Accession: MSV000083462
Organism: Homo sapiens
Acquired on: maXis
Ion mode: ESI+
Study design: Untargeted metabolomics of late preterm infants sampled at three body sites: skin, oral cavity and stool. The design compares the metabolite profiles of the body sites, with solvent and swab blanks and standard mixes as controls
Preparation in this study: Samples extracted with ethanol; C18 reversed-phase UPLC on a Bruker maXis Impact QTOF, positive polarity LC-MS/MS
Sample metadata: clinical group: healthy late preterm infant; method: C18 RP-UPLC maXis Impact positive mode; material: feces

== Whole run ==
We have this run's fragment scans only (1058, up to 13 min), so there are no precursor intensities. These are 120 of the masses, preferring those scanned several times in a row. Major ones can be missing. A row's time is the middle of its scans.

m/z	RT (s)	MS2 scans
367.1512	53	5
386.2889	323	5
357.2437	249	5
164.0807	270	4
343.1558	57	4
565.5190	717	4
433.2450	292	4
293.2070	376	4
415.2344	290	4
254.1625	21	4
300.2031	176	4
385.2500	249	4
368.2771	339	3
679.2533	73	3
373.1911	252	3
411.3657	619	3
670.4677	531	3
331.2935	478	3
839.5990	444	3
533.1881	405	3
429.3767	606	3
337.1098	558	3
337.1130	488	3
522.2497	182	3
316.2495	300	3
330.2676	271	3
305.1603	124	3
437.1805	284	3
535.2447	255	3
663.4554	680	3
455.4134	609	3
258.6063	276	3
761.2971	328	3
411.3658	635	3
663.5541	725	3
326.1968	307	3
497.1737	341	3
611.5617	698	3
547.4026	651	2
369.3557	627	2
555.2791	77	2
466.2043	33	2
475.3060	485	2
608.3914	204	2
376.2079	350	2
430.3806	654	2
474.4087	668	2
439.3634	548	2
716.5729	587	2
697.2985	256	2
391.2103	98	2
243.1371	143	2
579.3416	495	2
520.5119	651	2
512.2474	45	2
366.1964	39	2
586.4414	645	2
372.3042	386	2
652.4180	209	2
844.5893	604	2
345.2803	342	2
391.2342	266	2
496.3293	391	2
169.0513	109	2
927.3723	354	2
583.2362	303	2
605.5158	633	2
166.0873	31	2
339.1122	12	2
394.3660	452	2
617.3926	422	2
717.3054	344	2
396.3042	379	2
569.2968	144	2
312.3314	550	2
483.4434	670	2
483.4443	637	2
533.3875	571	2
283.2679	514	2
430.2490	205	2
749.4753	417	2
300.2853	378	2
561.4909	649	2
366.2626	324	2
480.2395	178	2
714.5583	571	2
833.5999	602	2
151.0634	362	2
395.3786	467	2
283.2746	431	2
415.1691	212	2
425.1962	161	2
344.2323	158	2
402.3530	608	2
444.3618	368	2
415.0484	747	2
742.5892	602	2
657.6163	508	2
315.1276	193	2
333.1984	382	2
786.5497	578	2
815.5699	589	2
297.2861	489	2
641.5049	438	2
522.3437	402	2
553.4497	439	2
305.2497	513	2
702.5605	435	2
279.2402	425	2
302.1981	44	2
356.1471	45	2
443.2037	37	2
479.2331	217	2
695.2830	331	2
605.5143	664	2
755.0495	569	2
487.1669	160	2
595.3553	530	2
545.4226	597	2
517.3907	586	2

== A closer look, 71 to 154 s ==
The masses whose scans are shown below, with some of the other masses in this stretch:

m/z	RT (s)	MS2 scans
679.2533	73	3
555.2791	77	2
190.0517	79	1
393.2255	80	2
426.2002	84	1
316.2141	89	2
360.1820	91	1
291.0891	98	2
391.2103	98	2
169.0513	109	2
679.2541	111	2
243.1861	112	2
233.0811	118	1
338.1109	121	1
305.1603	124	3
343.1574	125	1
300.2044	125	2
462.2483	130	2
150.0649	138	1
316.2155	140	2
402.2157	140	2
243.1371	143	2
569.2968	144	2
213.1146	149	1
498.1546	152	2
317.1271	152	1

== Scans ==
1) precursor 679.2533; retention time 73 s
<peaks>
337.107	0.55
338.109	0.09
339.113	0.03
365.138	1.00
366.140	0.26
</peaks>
Formula candidates: C29H43O18+, score 0.13. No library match.

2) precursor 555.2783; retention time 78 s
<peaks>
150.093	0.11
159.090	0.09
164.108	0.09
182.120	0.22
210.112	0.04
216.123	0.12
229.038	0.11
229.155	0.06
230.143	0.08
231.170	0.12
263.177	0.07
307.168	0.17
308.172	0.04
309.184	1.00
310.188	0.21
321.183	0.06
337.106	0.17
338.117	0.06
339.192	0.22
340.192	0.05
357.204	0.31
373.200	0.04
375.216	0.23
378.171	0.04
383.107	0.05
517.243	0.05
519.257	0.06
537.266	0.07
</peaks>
Mass differences fit C6H12O6 to 375.216, C12H20O10 to 231.170. No formula scored well. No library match.

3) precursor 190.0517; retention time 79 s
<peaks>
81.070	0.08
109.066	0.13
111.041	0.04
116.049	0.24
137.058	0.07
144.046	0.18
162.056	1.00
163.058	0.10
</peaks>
Likely Kynurenic acid, O=C(O)c1cc(=O)c2ccccc2[nH]1 (C10H7NO3, [M+H]+). Estimated probability 0.78. Likely class: Quinolines and derivatives.
Fragment ions:
116.049 C8H6N+ loss of C2H2O3
144.046 C9H6NO+ loss of CH2O2
162.056 C9H8NO2+ loss of CO
Structure candidates for C10H7NO3 [M+H]+, most likely first:
Kynurenic acid, O=C(O)c1cc(=O)c2ccccc2[nH]1: 78%
8-hydroxy-2-quinolinecarboxylic acid, O=C(O)c1ccc2cccc(O)c2n1: 5%
none of these: 17%

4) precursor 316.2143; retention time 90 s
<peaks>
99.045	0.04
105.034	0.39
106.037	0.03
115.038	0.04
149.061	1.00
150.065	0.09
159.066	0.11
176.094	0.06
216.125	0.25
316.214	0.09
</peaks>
Tentatively COC(=O)CCC(=O)OCCN1C(C)(C)CC(O)CC1(C)C or a related isomer (C16H29NO5, [M+H]+). This scan alone may not settle the call. Estimated probability 0.52.
Fragment ions:
105.034 C7H5O+
149.061 C9H9O2+
159.066 C7H11O4+
176.094 C7H14NO4+
216.125 C10H18NO4+
316.214 precursor
Structure candidates for C16H29NO5 [M+H]+, most likely first:
COC(=O)CCC(=O)OCCN1C(C)(C)CC(O)CC1(C)C: 33%
C=C(CC(=O)OC)OOCCN1C(C)(C)CC(O)CC1(C)C: 6%
COC(=O)CCC(=O)OCCN1C(C)(C)CCC(O)C1(C)C: 4%
none of these: 57%

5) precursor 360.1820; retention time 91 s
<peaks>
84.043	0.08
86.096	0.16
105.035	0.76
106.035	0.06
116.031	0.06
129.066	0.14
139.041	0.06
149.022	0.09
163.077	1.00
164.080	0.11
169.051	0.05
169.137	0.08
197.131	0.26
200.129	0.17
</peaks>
[M+NH4]+ of C20H22O5; best candidate, uncertain: Di(propylene glycol) dibenzoate, CC(COCC(C)OC(=O)c1ccccc1)OC(=O)c1ccccc1. Estimated probability 0.60. Likely class: Benzene and substituted derivatives.
Fragment ions:
105.035 C7H5O+
139.041 C7H7O3+
163.077 C10H11O2+
169.051 C8H9O4+
200.129 C10H18NO3+
Structure candidates for C20H22O5 [M+NH4]+, most likely first:
Di(propylene glycol) dibenzoate, CC(COCC(C)OC(=O)c1ccccc1)OC(=O)c1ccccc1: 60%
2-(2-benzoyloxypropoxy)propyl benzoate, CC(COC(=O)c1ccccc1)OCC(C)OC(=O)c1ccccc1: 14%
2-(1-benzoyloxypropan-2-yloxy)propyl benzoate, CC(COC(=O)c1ccccc1)OC(C)COC(=O)c1ccccc1: 6%
3-(3-benzoyloxypropoxy)propyl benzoate, O=C(OCCCOCCCOC(=O)c1ccccc1)c1ccccc1: 4%
none of these: 16%

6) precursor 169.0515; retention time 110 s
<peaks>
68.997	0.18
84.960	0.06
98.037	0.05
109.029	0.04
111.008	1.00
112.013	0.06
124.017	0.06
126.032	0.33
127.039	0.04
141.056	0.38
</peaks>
[M+H]+ of C8H8O4; best candidate, uncertain: 2,6-Dimethoxyquinone, COC1=CC(=O)C=C(OC)C1=O. Estimated probability 0.60. Likely class: Organooxygen compounds.
Fragment ions:
68.997 C3HO2+
111.008 C5H3O3+ loss of C3H6O
127.039 C6H7O3+ loss of C2H2O
141.056 C7H9O3+ loss of CO
Structure candidates for C8H8O4 [M+H]+, most likely first:
2,6-Dimethoxyquinone, COC1=CC(=O)C=C(OC)C1=O: 60%
2,5-Dimethoxy-1,4-benzoquinone, COC1=CC(=O)C(OC)=CC1=O: 14%
4,5-dimethoxycyclohexa-3,5-diene-1,2-dione, COC1=CC(=O)C(=O)C=C1OC: 5%
3,5-dimethoxycyclohexa-3,5-diene-1,2-dione, COC1=CC(=O)C(=O)C(OC)=C1: 4%
none of these: 17%

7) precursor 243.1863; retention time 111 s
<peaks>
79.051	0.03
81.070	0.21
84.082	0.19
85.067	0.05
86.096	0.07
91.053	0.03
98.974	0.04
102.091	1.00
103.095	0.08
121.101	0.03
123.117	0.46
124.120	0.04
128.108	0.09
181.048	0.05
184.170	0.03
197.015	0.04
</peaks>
Small ions: 86.096 C5H12N+, 84.082 C5H10N+. Possible markers: 84.082 (lysine or pipecolate immonium). No formula scored well. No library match.

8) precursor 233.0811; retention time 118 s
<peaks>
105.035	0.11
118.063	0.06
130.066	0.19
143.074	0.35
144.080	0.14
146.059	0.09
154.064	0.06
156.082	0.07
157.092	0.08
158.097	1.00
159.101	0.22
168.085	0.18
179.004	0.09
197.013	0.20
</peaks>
Composition C11H14NaO4+; not identified further. This ion alone may not settle the call. Some main peaks are unassigned, so the spectrum may be mixed.

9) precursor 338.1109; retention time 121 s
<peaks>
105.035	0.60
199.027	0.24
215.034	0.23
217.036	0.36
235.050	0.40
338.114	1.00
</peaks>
Tentative composition C18H18NaO5+. What was isolated is the M+1 isotope of that ion.

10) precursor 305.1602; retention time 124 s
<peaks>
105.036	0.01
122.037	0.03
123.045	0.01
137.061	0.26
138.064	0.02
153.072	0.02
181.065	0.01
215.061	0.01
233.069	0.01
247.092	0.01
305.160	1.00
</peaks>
Likely Hexaethylene glycol, OCCOCCOCCOCCOCCOCCO (C12H26O7, [M+Na]+). This ion alone may not settle the call. Estimated probability 0.79.
Fragment ions:
137.061 C8H9O2+
305.160 precursor

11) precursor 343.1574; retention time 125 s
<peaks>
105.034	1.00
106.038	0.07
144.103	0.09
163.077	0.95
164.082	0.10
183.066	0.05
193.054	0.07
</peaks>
[M+H]+ of C20H22O5; best candidate, uncertain: Di(propylene glycol) dibenzoate, CC(COCC(C)OC(=O)c1ccccc1)OC(=O)c1ccccc1. Estimated probability 0.60. Likely class: Benzene and substituted derivatives.
Fragment ions:
105.034 C7H5O+
163.077 C10H11O2+
183.066 C9H11O4+
Structure candidates for C20H22O5 [M+H]+, most likely first:
Di(propylene glycol) dibenzoate, CC(COCC(C)OC(=O)c1ccccc1)OC(=O)c1ccccc1: 60%
2-(2-benzoyloxypropoxy)propyl benzoate, CC(COC(=O)c1ccccc1)OCC(C)OC(=O)c1ccccc1: 11%
3-(3-benzoyloxypropoxy)propyl benzoate, O=C(OCCCOCCCOC(=O)c1ccccc1)c1ccccc1: 10%
2-(1-benzoyloxypropan-2-yloxy)propyl benzoate, CC(COC(=O)c1ccccc1)OC(C)COC(=O)c1ccccc1: 9%
none of these: 10%

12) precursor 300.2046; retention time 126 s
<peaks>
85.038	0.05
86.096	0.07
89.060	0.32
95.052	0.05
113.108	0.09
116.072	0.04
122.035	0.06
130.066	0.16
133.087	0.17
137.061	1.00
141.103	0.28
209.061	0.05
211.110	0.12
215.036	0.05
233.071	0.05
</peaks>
Appears at about the same time as scan 10, and the two masses fit one molecule, C12H26O7, as [M+Na]+ there and [M+NH4]+ here. Likely Hexaethylene glycol, OCCOCCOCCOCCOCCOCCO (C12H26O7, [M+NH4]+). Estimated probability 0.89. Likely class: Organooxygen compounds.
Fragment ions:
89.060 C4H9O2+ (piece *CCOCCO)
133.087 C6H13O3+ (piece *CCOCCOCCO)
137.061 C8H9O2+
Structure candidates for C12H26O7 [M+NH4]+, most likely first:
Hexaethylene glycol, OCCOCCOCCOCCOCCOCCO: 89%
none of these: 11%

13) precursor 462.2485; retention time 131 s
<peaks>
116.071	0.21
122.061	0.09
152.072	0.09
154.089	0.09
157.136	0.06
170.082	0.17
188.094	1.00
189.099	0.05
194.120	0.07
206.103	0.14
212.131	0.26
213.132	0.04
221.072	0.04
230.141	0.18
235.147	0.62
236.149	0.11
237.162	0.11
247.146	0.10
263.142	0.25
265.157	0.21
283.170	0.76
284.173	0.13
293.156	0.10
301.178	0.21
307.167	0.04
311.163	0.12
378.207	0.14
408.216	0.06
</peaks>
C20H36N3O9+; most likely C20H35N3O9 as [M+H]+. No structure assigned. Estimated probability 0.85.
Fragment ions:
116.071 C5H10NO2+
122.061 C7H8NO+
152.072 C8H10NO2+
157.136 C8H17N2O+
170.082 C8H12NO3+
188.094 C8H14NO4+
194.120 C11H16NO2+
206.103 C8H16NO5+
212.131 C11H18NO3+
230.141 C11H20NO4+
237.162 C13H21N2O2+
247.146 C14H19N2O2+
311.163 C15H23N2O5+
378.207 C19H28N3O5+
408.216 C20H30N3O6+ loss of 3 H2O
Structure candidates for C20H35N3O9 [M+H]+, most likely first:
CC(C)CC(NC(=O)C(C)NCC(=O)C(O)C(O)C(O)CO)C(=O)N1CCCC1C(=O)O (in silico): 7%
CCC(C)C(NC(=O)C(C)NCC(=O)C(O)C(O)C(O)CO)C(=O)N1CCCC1C(=O)O (in silico): 5%
none of these: 88%

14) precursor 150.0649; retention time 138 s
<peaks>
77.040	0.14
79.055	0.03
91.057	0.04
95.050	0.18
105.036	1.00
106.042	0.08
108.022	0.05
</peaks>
C7H8N3O+; most likely C7H7N3O as [M+H]+. No structure assigned. Some main peaks are unassigned, so the spectrum may be mixed.

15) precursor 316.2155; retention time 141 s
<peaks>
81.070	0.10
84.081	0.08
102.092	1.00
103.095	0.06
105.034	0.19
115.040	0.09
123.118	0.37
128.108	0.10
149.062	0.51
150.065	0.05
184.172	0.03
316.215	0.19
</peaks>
C16H30NO5+; most likely C16H29NO5 as [M+H]+. No structure assigned. Estimated probability 0.89. Likely class: Fatty Acyls.
Fragment ions:
81.070 C6H9+
84.081 C5H10N+
102.092 C5H12NO+
105.034 C7H5O+
115.040 C5H7O3+
123.118 C9H15+
128.108 C7H14NO+
149.062 C9H9O2+
316.215 precursor
Structure candidates for C16H29NO5 [M+H]+, most likely first:
COC(=O)CCC(=O)OCCN1C(C)(C)CC(O)CC1(C)C: 21%
COC(=O)CCC(=O)OC1CC(C)(C)N(CCO)C(C)(C)C1 (in silico): 6%
none of these: 73%

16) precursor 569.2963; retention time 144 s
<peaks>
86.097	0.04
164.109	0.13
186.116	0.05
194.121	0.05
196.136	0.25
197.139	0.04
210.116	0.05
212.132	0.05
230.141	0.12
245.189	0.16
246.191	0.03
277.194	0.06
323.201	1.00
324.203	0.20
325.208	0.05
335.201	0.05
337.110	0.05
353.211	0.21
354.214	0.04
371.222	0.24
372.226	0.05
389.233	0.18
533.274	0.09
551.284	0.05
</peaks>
Mass differences fit C6H12O6 to 389.233, C12H20O10 to 245.189. No formula scored well. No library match.

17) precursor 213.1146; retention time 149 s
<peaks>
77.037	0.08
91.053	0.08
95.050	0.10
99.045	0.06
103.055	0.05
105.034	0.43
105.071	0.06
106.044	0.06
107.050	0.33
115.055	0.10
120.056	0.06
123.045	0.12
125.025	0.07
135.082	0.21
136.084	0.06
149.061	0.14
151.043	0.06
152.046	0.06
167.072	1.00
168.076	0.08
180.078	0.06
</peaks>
C11H17O4+; most likely C11H16O4 as [M+H]+. No structure assigned. This scan alone may not settle the call. Estimated probability 0.79.
Fragment ions:
77.037 C6H5+
91.053 C7H7+
95.050 C6H7O+
99.045 C5H7O2+
103.055 C8H7+
105.034 C7H5O+
105.071 C8H9+
107.050 C7H7O+
115.055 C9H7+
123.045 C7H7O2+ loss of C4H10O2
125.025 C6H5O3+ loss of C5H12O
135.082 C9H11O+ loss of C2H6O3
149.061 C9H9O2+
167.072 C9H11O3+ loss of C2H6O
Structure candidates for C11H16O4 [M+H]+, most likely first:
4-(3-hydroxypropyl)-2,6-dimethoxyphenol, COc1cc(CCCO)cc(OC)c1O: 10%
2-[2-hydroxyethoxy(phenyl)methoxy]ethanol, OCCOC(OCCO)c1ccccc1: 3%
none of these: 87%

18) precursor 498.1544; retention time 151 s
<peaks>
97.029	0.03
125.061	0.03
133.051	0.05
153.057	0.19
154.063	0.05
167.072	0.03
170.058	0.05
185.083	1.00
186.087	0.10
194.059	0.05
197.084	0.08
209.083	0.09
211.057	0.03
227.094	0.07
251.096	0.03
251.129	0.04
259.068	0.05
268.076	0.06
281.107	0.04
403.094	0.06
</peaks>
Tentative composition C19H29N3NaO9S+. This ion alone may not settle the call. Estimated probability 0.70.
Fragment ions:
133.051 C5H9O4+
153.057 C8H9O3+
185.083 C9H13O4+
197.084 C7H17O4S+

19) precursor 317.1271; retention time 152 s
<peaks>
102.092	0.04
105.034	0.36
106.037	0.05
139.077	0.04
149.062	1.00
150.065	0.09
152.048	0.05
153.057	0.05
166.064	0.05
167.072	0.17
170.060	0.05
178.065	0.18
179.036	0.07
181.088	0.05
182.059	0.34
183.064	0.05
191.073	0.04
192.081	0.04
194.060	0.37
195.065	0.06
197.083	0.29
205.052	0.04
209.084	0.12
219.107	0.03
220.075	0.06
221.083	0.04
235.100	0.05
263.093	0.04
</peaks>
C14H21O8+; most likely C14H20O8 as [M+H]+. No structure assigned. This scan alone may not settle the call. Estimated probability 0.76.
Fragment ions:
105.034 C7H5O+
139.077 C8H11O2+
149.062 C9H9O2+
153.057 C8H9O3+
167.072 C9H11O3+
181.088 C10H13O3+
191.073 C11H11O3+
197.083 C10H13O4+
205.052 C11H9O4+
209.084 C11H13O4+
235.100 C13H15O4+
263.093 C14H15O5+ loss of 3 H2O

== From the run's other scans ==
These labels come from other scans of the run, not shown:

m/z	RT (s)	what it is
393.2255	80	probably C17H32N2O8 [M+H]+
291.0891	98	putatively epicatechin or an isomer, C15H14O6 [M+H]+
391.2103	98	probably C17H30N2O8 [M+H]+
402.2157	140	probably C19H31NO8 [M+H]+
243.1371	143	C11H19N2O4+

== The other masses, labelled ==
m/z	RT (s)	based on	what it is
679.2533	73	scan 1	unlabelled
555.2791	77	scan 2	unlabelled
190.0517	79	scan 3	likely Kynurenic acid, C10H7NO3 [M+H]+
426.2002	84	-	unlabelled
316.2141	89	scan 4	tentatively COC(=O)CCC(=O)OCCN1C(C)(C)CC(O)CC1(C)C or an isomer, C16H29NO5 [M+H]+, usually a lab contaminant
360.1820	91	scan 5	tentatively Di(propylene glycol) dibenzoate, C20H22O5 [M+NH4]+, usually a lab contaminant
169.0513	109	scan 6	tentatively 2,6-Dimethoxyquinone, C8H8O4 [M+H]+
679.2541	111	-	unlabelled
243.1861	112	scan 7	unlabelled
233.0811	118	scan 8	probably C11H14NaO4+ (the spectrum may be mixed)
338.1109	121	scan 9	perhaps an isotope peak of C18H18NaO5+
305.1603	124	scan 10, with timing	probably [M+Na]+ of the molecule that gives 300.2044 (likely Hexaethylene glycol), usually a lab contaminant
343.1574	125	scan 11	tentatively Di(propylene glycol) dibenzoate, C20H22O5 [M+H]+, usually a lab contaminant
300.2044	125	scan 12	likely Hexaethylene glycol, C12H26O7 [M+NH4]+, usually a lab contaminant
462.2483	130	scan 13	probably C20H35N3O9 [M+H]+
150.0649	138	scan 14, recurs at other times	probably C7H7N3O [M+H]+ (the spectrum may be mixed) (perhaps background, or a peak's tail)
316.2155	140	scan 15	probably C16H29NO5 [M+H]+
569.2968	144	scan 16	unlabelled
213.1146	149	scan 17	probably C11H16O4 [M+H]+
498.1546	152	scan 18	tentatively C19H29N3NaO9S+
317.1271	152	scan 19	probably C14H20O8 [M+H]+

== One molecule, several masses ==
- At 125 s, 2 masses probably come from one molecule, likely Hexaethylene glycol (C12H26O7), usually a lab contaminant: 300.2044 [M+NH4]+ and 305.1603 [M+Na]+.